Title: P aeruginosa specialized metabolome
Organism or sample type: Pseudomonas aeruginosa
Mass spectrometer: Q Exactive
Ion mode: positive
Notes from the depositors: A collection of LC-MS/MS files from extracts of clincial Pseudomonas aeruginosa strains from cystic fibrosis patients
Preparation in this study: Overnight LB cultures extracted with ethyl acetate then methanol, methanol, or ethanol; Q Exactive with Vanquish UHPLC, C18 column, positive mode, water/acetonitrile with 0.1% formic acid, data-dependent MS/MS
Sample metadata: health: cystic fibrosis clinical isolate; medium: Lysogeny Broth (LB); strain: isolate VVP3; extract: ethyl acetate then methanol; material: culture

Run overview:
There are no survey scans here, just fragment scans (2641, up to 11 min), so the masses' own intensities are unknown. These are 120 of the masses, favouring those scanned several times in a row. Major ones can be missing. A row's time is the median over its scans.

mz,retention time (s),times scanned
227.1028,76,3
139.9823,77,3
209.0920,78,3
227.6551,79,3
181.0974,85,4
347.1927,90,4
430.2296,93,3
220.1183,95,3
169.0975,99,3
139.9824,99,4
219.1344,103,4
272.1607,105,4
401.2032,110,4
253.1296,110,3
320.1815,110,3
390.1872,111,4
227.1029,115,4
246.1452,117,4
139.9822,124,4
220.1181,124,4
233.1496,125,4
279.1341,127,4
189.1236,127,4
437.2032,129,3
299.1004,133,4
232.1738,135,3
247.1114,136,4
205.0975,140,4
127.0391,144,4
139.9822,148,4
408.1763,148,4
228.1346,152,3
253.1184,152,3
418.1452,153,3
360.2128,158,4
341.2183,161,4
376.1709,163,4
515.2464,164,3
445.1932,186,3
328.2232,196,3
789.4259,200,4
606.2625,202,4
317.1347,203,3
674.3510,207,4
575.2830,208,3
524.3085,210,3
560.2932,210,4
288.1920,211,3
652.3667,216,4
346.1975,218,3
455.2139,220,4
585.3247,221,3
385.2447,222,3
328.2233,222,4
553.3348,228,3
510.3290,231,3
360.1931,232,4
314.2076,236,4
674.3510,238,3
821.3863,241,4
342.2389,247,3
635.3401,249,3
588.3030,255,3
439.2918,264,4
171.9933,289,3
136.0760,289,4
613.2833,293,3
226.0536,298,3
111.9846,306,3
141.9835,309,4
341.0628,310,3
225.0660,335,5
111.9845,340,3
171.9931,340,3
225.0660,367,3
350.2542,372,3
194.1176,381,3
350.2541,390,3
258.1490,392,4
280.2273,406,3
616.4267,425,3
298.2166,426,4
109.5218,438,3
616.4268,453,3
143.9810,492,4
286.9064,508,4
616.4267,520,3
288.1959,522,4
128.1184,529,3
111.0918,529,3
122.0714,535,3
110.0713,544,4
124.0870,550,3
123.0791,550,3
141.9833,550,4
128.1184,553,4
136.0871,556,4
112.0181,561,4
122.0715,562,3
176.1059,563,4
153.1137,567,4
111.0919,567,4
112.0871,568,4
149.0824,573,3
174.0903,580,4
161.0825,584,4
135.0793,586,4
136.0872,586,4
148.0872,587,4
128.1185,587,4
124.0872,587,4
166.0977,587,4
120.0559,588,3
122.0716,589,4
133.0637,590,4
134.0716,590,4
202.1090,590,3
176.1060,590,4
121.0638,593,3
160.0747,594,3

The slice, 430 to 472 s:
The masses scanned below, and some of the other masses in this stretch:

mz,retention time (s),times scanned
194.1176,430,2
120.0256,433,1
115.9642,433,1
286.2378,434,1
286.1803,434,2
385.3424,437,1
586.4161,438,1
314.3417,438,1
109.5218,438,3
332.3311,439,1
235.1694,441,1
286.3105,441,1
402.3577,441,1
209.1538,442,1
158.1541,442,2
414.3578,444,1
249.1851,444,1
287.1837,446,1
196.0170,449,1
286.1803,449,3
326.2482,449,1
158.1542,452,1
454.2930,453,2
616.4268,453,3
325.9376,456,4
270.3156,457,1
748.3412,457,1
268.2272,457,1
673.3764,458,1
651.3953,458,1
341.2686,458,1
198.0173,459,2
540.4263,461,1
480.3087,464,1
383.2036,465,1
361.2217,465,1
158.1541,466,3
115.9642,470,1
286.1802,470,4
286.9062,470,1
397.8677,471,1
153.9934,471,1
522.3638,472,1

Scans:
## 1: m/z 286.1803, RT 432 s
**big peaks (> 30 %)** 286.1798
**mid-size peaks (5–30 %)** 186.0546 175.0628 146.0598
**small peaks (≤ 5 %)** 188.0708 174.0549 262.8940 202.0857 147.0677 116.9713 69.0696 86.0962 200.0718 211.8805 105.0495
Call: Ion C18H24NO2+, likely [M+H]+ of C18H23NO2; structure open. Estimated probability 0.96. Class: Quinolines and derivatives.
Peak formulas, by exact mass: 69.0696: C5H9+; 86.0962: C5H12N+; 146.0598: C9H8NO+; 174.0549: C10H8NO2+; 175.0628: C10H9NO2+•; 186.0546: C11H8NO2+; 188.0708: C11H10NO2+; 202.0857: C12H12NO2+; 286.1798: C18H24NO2+ (precursor)
Candidates for C18H23NO2 [M+H]+, with the chance of each: 1-hydroxy-2-(non-1-en-1-yl)quinolin-4-one, CCCCCCCC=Cc1cc(=O)c2ccccc2n1O 21%; CCCCCCCC=Cc1[nH]c2ccccc2c(=O)c1O (in silico) 16%; none of these 63%

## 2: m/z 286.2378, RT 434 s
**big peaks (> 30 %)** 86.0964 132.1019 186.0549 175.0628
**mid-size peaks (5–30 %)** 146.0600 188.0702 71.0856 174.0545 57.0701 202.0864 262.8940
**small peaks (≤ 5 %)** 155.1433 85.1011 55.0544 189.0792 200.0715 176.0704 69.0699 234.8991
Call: Ion C16H32NO3+, likely [M+H]+ of C16H31NO3; structure open. Estimated probability 0.99.
Peak formulas, by exact mass: 57.0701: C4H9+; 71.0856: C5H11+; 85.1011: C6H13+; 86.0964: C5H12N+; 132.1019: C6H14NO2+; 155.1433: C10H19O+
Candidates for C16H31NO3 [M+H]+, with the chance of each: Leu-C10:0, CCCCCCCCCC(=O)NC(CC(C)C)C(=O)O 15%; none of these 85%

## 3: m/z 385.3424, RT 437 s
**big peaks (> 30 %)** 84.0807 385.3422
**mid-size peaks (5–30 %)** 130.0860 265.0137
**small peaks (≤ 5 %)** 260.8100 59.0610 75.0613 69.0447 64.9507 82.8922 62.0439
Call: Tentatively Lys-C16:0, CCCCCCCCCCCCCCCC(=O)NC(CCCCN)C(=O)O or a related isomer (C22H44N2O3, [M+H]+). Estimated probability 0.51.
Peak formulas, by exact mass: 59.0610: C2H7N2+; 84.0807: C5H10N+; 130.0860: C6H12NO2+; 385.3422: C22H45N2O3+ (precursor)

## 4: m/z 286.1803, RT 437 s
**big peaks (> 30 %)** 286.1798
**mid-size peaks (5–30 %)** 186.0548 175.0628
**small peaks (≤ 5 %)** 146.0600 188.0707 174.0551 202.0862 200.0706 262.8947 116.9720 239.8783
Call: Ion C18H24NO2+, likely [M+H]+ of C18H23NO2; structure open. Estimated probability 0.96.
Peak formulas, by exact mass: 146.0600: C9H8NO+; 174.0551: C10H8NO2+; 175.0628: C10H9NO2+•; 186.0548: C11H8NO2+; 188.0707: C11H10NO2+; 200.0706: C12H10NO2+; 202.0862: C12H12NO2+; 286.1798: C18H24NO2+ (precursor)

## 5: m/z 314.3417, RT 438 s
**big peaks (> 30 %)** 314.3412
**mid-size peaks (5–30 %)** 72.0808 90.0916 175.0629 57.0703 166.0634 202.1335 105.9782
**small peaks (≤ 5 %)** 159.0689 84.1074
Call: Tentative composition C20H44NO+.

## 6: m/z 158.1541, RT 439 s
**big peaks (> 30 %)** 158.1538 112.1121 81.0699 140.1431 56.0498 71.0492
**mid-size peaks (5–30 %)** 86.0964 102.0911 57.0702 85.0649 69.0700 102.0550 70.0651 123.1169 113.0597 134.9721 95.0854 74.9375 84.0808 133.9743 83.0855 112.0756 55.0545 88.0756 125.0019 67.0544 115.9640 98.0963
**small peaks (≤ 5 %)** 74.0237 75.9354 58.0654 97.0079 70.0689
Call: Ion C9H20NO+, likely [M+H]+ of C9H19NO; structure open. Estimated probability 0.96.
Peak formulas, by exact mass: 55.0545: C4H7+; 56.0498: C3H6N+; 57.0702: C4H9+; 58.0654: C3H8N+; 67.0544: C5H7+; 69.0700: C5H9+; 70.0651: C4H8N+; 71.0492: C4H7O+; 81.0699: C6H9+; 83.0855: C6H11+; 84.0808: C5H10N+; 85.0649: C5H9O+; 86.0964: C5H12N+; 88.0756: C4H10NO+; 95.0854: C7H11+; 98.0963: C6H12N+; 102.0911: C5H12NO+; 112.1121: C7H14N+; 123.1169: C9H15+; 140.1431: C9H18N+; 158.1538: C9H20NO+ (precursor)

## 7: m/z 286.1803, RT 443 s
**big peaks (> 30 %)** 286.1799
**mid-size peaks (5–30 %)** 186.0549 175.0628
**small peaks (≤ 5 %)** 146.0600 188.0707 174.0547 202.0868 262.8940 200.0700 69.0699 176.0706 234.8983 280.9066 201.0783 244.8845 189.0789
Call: Ion C18H24NO2+, likely [M+H]+ of C18H23NO2; structure open. Estimated probability 0.96.
Peak formulas, by exact mass: 69.0699: C5H9+; 146.0600: C9H8NO+; 174.0547: C10H8NO2+; 175.0628: C10H9NO2+•; 176.0706: C10H10NO2+; 186.0549: C11H8NO2+; 188.0707: C11H10NO2+; 200.0700: C12H10NO2+; 202.0868: C12H12NO2+; 286.1799: C18H24NO2+ (precursor)
Candidates for C18H23NO2 [M+H]+, with the chance of each: 1-hydroxy-2-(non-1-en-1-yl)quinolin-4-one, CCCCCCCC=Cc1cc(=O)c2ccccc2n1O 21%; CCCCCCCC=Cc1[nH]c2ccccc2c(=O)c1O (in silico) 16%; none of these 63%

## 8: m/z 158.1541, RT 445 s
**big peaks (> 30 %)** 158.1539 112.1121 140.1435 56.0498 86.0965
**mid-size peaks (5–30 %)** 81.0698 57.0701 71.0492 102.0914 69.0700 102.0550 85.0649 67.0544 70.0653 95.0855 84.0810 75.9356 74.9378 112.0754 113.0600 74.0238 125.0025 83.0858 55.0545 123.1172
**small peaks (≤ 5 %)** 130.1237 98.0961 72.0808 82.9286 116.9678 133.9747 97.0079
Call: Ion C9H20NO+, likely [M+H]+ of C9H19NO; structure open. Estimated probability 0.97.
Peak formulas, by exact mass: 55.0545: C4H7+; 56.0498: C3H6N+; 57.0701: C4H9+; 67.0544: C5H7+; 69.0700: C5H9+; 70.0653: C4H8N+; 71.0492: C4H7O+; 72.0808: C4H10N+; 81.0698: C6H9+; 83.0858: C6H11+; 84.0810: C5H10N+; 85.0649: C5H9O+; 86.0965: C5H12N+; 95.0855: C7H11+; 98.0961: C6H12N+; 102.0914: C5H12NO+; 112.1121: C7H14N+; 123.1172: C9H15+; 140.1435: C9H18N+; 158.1539: C9H20NO+ (precursor)

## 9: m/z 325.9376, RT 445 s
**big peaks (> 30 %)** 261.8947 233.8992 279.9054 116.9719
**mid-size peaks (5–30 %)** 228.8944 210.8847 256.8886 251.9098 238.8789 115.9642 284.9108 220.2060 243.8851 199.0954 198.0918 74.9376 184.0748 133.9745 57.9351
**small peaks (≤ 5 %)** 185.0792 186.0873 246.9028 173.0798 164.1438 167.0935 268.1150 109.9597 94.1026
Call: Reads as inorganic or metal-containing ion. Estimated probability 0.80.

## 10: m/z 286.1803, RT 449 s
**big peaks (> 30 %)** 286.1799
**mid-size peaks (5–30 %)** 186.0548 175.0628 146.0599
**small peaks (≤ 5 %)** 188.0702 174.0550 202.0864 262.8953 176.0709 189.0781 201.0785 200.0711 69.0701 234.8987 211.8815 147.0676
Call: Ion C18H24NO2+, likely [M+H]+ of C18H23NO2; structure open. Estimated probability 0.96.
Peak formulas, by exact mass: 69.0701: C5H9+; 146.0599: C9H8NO+; 174.0550: C10H8NO2+; 175.0628: C10H9NO2+•; 176.0709: C10H10NO2+; 186.0548: C11H8NO2+; 188.0702: C11H10NO2+; 200.0711: C12H10NO2+; 202.0864: C12H12NO2+; 286.1799: C18H24NO2+ (precursor)

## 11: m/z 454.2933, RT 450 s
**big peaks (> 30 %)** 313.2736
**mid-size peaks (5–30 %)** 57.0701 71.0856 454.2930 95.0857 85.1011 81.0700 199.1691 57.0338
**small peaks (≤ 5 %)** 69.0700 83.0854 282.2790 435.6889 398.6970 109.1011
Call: Lipid: LPE 16:0 (C21H44NO7P, [M+H]+). Branching and the place of the chain on the backbone are not determined.
Peak formulas, by exact mass: 57.0338: C3H5O+; 57.0701: C4H9+; 69.0700: C5H9+; 71.0856: C5H11+; 81.0700: C6H9+; 85.1011: C6H13+; 95.0857: C7H11+; 199.1691: C12H23O2+; 313.2736: C19H37O3+; 454.2930: C21H45NO7P+ (precursor)

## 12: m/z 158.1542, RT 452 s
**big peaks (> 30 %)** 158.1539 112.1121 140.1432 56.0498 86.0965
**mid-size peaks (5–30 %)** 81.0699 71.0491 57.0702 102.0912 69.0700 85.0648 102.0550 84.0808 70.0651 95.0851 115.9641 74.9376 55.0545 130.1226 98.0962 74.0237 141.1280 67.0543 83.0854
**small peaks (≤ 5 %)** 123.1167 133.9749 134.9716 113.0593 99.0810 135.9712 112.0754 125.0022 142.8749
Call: Ion C9H20NO+, likely [M+H]+ of C9H19NO; structure open. Estimated probability 0.97.
Peak formulas, by exact mass: 55.0545: C4H7+; 56.0498: C3H6N+; 57.0702: C4H9+; 67.0543: C5H7+; 69.0700: C5H9+; 70.0651: C4H8N+; 71.0491: C4H7O+; 81.0699: C6H9+; 83.0854: C6H11+; 84.0808: C5H10N+; 85.0648: C5H9O+; 86.0965: C5H12N+; 95.0851: C7H11+; 98.0962: C6H12N+; 99.0810: C6H11O+; 102.0912: C5H12NO+; 112.1121: C7H14N+; 123.1167: C9H15+; 130.1226: C7H16NO+; 140.1432: C9H18N+; 141.1280: C9H17O+; 158.1539: C9H20NO+ (precursor)

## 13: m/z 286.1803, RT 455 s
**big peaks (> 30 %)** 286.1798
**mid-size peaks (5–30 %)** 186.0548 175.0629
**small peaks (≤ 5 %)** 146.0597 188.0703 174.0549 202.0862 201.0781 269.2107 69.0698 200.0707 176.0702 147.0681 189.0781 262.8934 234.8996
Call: Ion C18H24NO2+, likely [M+H]+ of C18H23NO2; structure open. Estimated probability 0.96.
Peak formulas, by exact mass: 69.0698: C5H9+; 146.0597: C9H8NO+; 174.0549: C10H8NO2+; 175.0629: C10H9NO2+•; 176.0702: C10H10NO2+; 186.0548: C11H8NO2+; 188.0703: C11H10NO2+; 200.0707: C12H10NO2+; 202.0862: C12H12NO2+; 286.1798: C18H24NO2+ (precursor)

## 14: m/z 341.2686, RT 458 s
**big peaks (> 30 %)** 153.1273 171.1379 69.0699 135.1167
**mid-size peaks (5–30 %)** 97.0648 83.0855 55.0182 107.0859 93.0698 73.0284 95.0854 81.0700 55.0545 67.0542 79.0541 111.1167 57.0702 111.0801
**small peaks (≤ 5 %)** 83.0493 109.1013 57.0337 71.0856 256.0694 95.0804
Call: Ion formula C20H37O4+; adduct and structure open. Estimated probability 1.00.
Peak formulas, by exact mass: 55.0182: C3H3O+; 55.0545: C4H7+; 57.0337: C3H5O+; 57.0702: C4H9+; 67.0542: C5H7+; 69.0699: C5H9+; 73.0284: C3H5O2+; 79.0541: C6H7+; 81.0700: C6H9+; 83.0493: C5H7O+; 83.0855: C6H11+; 93.0698: C7H9+; 95.0854: C7H11+; 97.0648: C6H9O+; 107.0859: C8H11+; 109.1013: C8H13+; 111.0801: C7H11O+; 111.1167: C8H15+; 135.1167: C10H15+; 153.1273: C10H17O+; 171.1379: C10H19O2+

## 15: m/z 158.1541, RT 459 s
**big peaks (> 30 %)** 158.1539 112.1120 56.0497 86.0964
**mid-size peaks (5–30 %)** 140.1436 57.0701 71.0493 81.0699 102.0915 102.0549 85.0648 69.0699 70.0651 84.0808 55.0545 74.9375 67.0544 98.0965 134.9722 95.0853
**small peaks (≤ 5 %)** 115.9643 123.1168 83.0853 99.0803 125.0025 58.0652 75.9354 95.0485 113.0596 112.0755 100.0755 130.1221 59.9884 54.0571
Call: Ion C9H20NO+, likely [M+H]+ of C9H19NO; structure open. Estimated probability 0.97.
Peak formulas, by exact mass: 55.0545: C4H7+; 56.0497: C3H6N+; 57.0701: C4H9+; 58.0652: C3H8N+; 67.0544: C5H7+; 69.0699: C5H9+; 70.0651: C4H8N+; 71.0493: C4H7O+; 81.0699: C6H9+; 83.0853: C6H11+; 84.0808: C5H10N+; 85.0648: C5H9O+; 86.0964: C5H12N+; 95.0853: C7H11+; 98.0965: C6H12N+; 99.0803: C6H11O+; 100.0755: C5H10NO+; 102.0915: C5H12NO+; 112.1120: C7H14N+; 123.1168: C9H15+; 130.1221: C7H16NO+; 140.1436: C9H18N+; 158.1539: C9H20NO+ (precursor)

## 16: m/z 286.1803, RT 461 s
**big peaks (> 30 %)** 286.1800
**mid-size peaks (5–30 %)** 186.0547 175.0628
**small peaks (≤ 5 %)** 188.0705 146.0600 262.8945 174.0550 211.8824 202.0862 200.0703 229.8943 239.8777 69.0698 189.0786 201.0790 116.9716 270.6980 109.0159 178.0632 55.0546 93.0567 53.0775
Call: Ion C18H24NO2+, likely [M+H]+ of C18H23NO2; structure open. Estimated probability 0.95.
Peak formulas, by exact mass: 69.0698: C5H9+; 146.0600: C9H8NO+; 174.0550: C10H8NO2+; 175.0628: C10H9NO2+•; 186.0547: C11H8NO2+; 188.0705: C11H10NO2+; 200.0703: C12H10NO2+; 202.0862: C12H12NO2+; 286.1800: C18H24NO2+ (precursor)
Candidates for C18H23NO2 [M+H]+, with the chance of each: 1-hydroxy-2-(non-1-en-1-yl)quinolin-4-one, CCCCCCCC=Cc1cc(=O)c2ccccc2n1O 21%; CCCCCCCC=Cc1[nH]c2ccccc2c(=O)c1O (in silico) 16%; none of these 63%

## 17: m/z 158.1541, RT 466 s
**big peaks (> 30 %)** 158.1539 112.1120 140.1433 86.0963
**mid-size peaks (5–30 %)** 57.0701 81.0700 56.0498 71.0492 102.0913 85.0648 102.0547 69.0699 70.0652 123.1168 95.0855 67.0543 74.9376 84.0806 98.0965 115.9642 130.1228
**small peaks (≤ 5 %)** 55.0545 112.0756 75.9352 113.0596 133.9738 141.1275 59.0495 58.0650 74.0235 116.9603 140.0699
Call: Ion C9H20NO+, likely [M+H]+ of C9H19NO; structure open. Estimated probability 0.97.
Peak formulas, by exact mass: 55.0545: C4H7+; 56.0498: C3H6N+; 57.0701: C4H9+; 58.0650: C3H8N+; 59.0495: C3H7O+; 67.0543: C5H7+; 69.0699: C5H9+; 70.0652: C4H8N+; 71.0492: C4H7O+; 81.0700: C6H9+; 84.0806: C5H10N+; 85.0648: C5H9O+; 86.0963: C5H12N+; 95.0855: C7H11+; 98.0965: C6H12N+; 102.0913: C5H12NO+; 112.1120: C7H14N+; 123.1168: C9H15+; 130.1228: C7H16NO+; 140.1433: C9H18N+; 141.1275: C9H17O+; 158.1539: C9H20NO+ (precursor)

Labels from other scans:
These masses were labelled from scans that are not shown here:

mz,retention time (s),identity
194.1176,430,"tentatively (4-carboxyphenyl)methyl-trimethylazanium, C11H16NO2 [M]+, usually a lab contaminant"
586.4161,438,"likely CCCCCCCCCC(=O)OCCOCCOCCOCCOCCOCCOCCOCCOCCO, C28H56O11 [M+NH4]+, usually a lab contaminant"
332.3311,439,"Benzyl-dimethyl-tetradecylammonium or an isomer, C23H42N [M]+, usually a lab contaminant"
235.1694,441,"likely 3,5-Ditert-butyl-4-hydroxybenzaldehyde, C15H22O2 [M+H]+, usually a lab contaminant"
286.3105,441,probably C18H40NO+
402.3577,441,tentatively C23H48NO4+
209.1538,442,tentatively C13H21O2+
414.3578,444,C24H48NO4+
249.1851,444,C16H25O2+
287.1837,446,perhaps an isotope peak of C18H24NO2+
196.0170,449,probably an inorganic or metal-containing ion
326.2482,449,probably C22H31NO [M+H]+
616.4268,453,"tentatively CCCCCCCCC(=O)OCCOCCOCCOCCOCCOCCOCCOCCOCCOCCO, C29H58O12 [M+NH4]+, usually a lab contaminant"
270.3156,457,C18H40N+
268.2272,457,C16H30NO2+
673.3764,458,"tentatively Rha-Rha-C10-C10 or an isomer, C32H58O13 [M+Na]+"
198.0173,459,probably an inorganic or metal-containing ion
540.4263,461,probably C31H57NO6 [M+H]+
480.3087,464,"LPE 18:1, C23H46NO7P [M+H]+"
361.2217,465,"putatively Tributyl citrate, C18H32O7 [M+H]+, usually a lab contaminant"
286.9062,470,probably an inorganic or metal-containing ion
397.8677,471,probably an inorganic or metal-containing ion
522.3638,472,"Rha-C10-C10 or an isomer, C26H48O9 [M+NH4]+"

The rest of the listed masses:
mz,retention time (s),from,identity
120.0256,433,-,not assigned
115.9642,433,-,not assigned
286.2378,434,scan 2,probably C16H31NO3 [M+H]+
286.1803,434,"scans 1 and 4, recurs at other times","probably C18H23NO2 [M+H]+ (perhaps background, or a peak's tail)"
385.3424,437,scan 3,"tentatively Lys-C16:0 or an isomer, C22H44N2O3 [M+H]+"
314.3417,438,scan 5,tentatively C20H44NO+
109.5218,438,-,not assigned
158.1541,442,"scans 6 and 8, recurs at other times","probably C9H19NO [M+H]+ (perhaps background, or a peak's tail)"
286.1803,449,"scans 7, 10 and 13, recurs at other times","probably C18H23NO2 [M+H]+ (perhaps background, or a peak's tail)"
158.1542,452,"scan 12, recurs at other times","probably C9H19NO [M+H]+ (perhaps background, or a peak's tail)"
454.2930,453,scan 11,"LPE 16:0, C21H44NO7P [M+H]+"
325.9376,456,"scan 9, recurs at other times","probably an inorganic or metal-containing ion (perhaps background, or a peak's tail)"
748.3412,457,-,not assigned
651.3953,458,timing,probably [M+H]+ of the molecule that gives 673.3764 (tentatively Rha-Rha-C10-C10 or an isomer)
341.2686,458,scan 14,C20H37O4+
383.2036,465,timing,"probably [M+Na]+ of the molecule that gives 361.2217 (putatively Tributyl citrate), usually a lab contaminant"
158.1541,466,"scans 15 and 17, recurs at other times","probably C9H19NO [M+H]+ (perhaps background, or a peak's tail)"
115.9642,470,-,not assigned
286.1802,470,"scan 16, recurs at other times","probably C18H23NO2 [M+H]+ (perhaps background, or a peak's tail)"
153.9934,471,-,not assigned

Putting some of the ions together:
- At 458 s, 2 masses probably come from one molecule, tentatively Rha-Rha-C10-C10 or an isomer (C32H58O13): 673.3764 [M+Na]+ and 651.3953 [M+H]+.
- At 465 s, 2 masses probably come from one molecule, putatively Tributyl citrate (C18H32O7), usually a lab contaminant: 361.2217 [M+H]+ and 383.2036 [M+Na]+.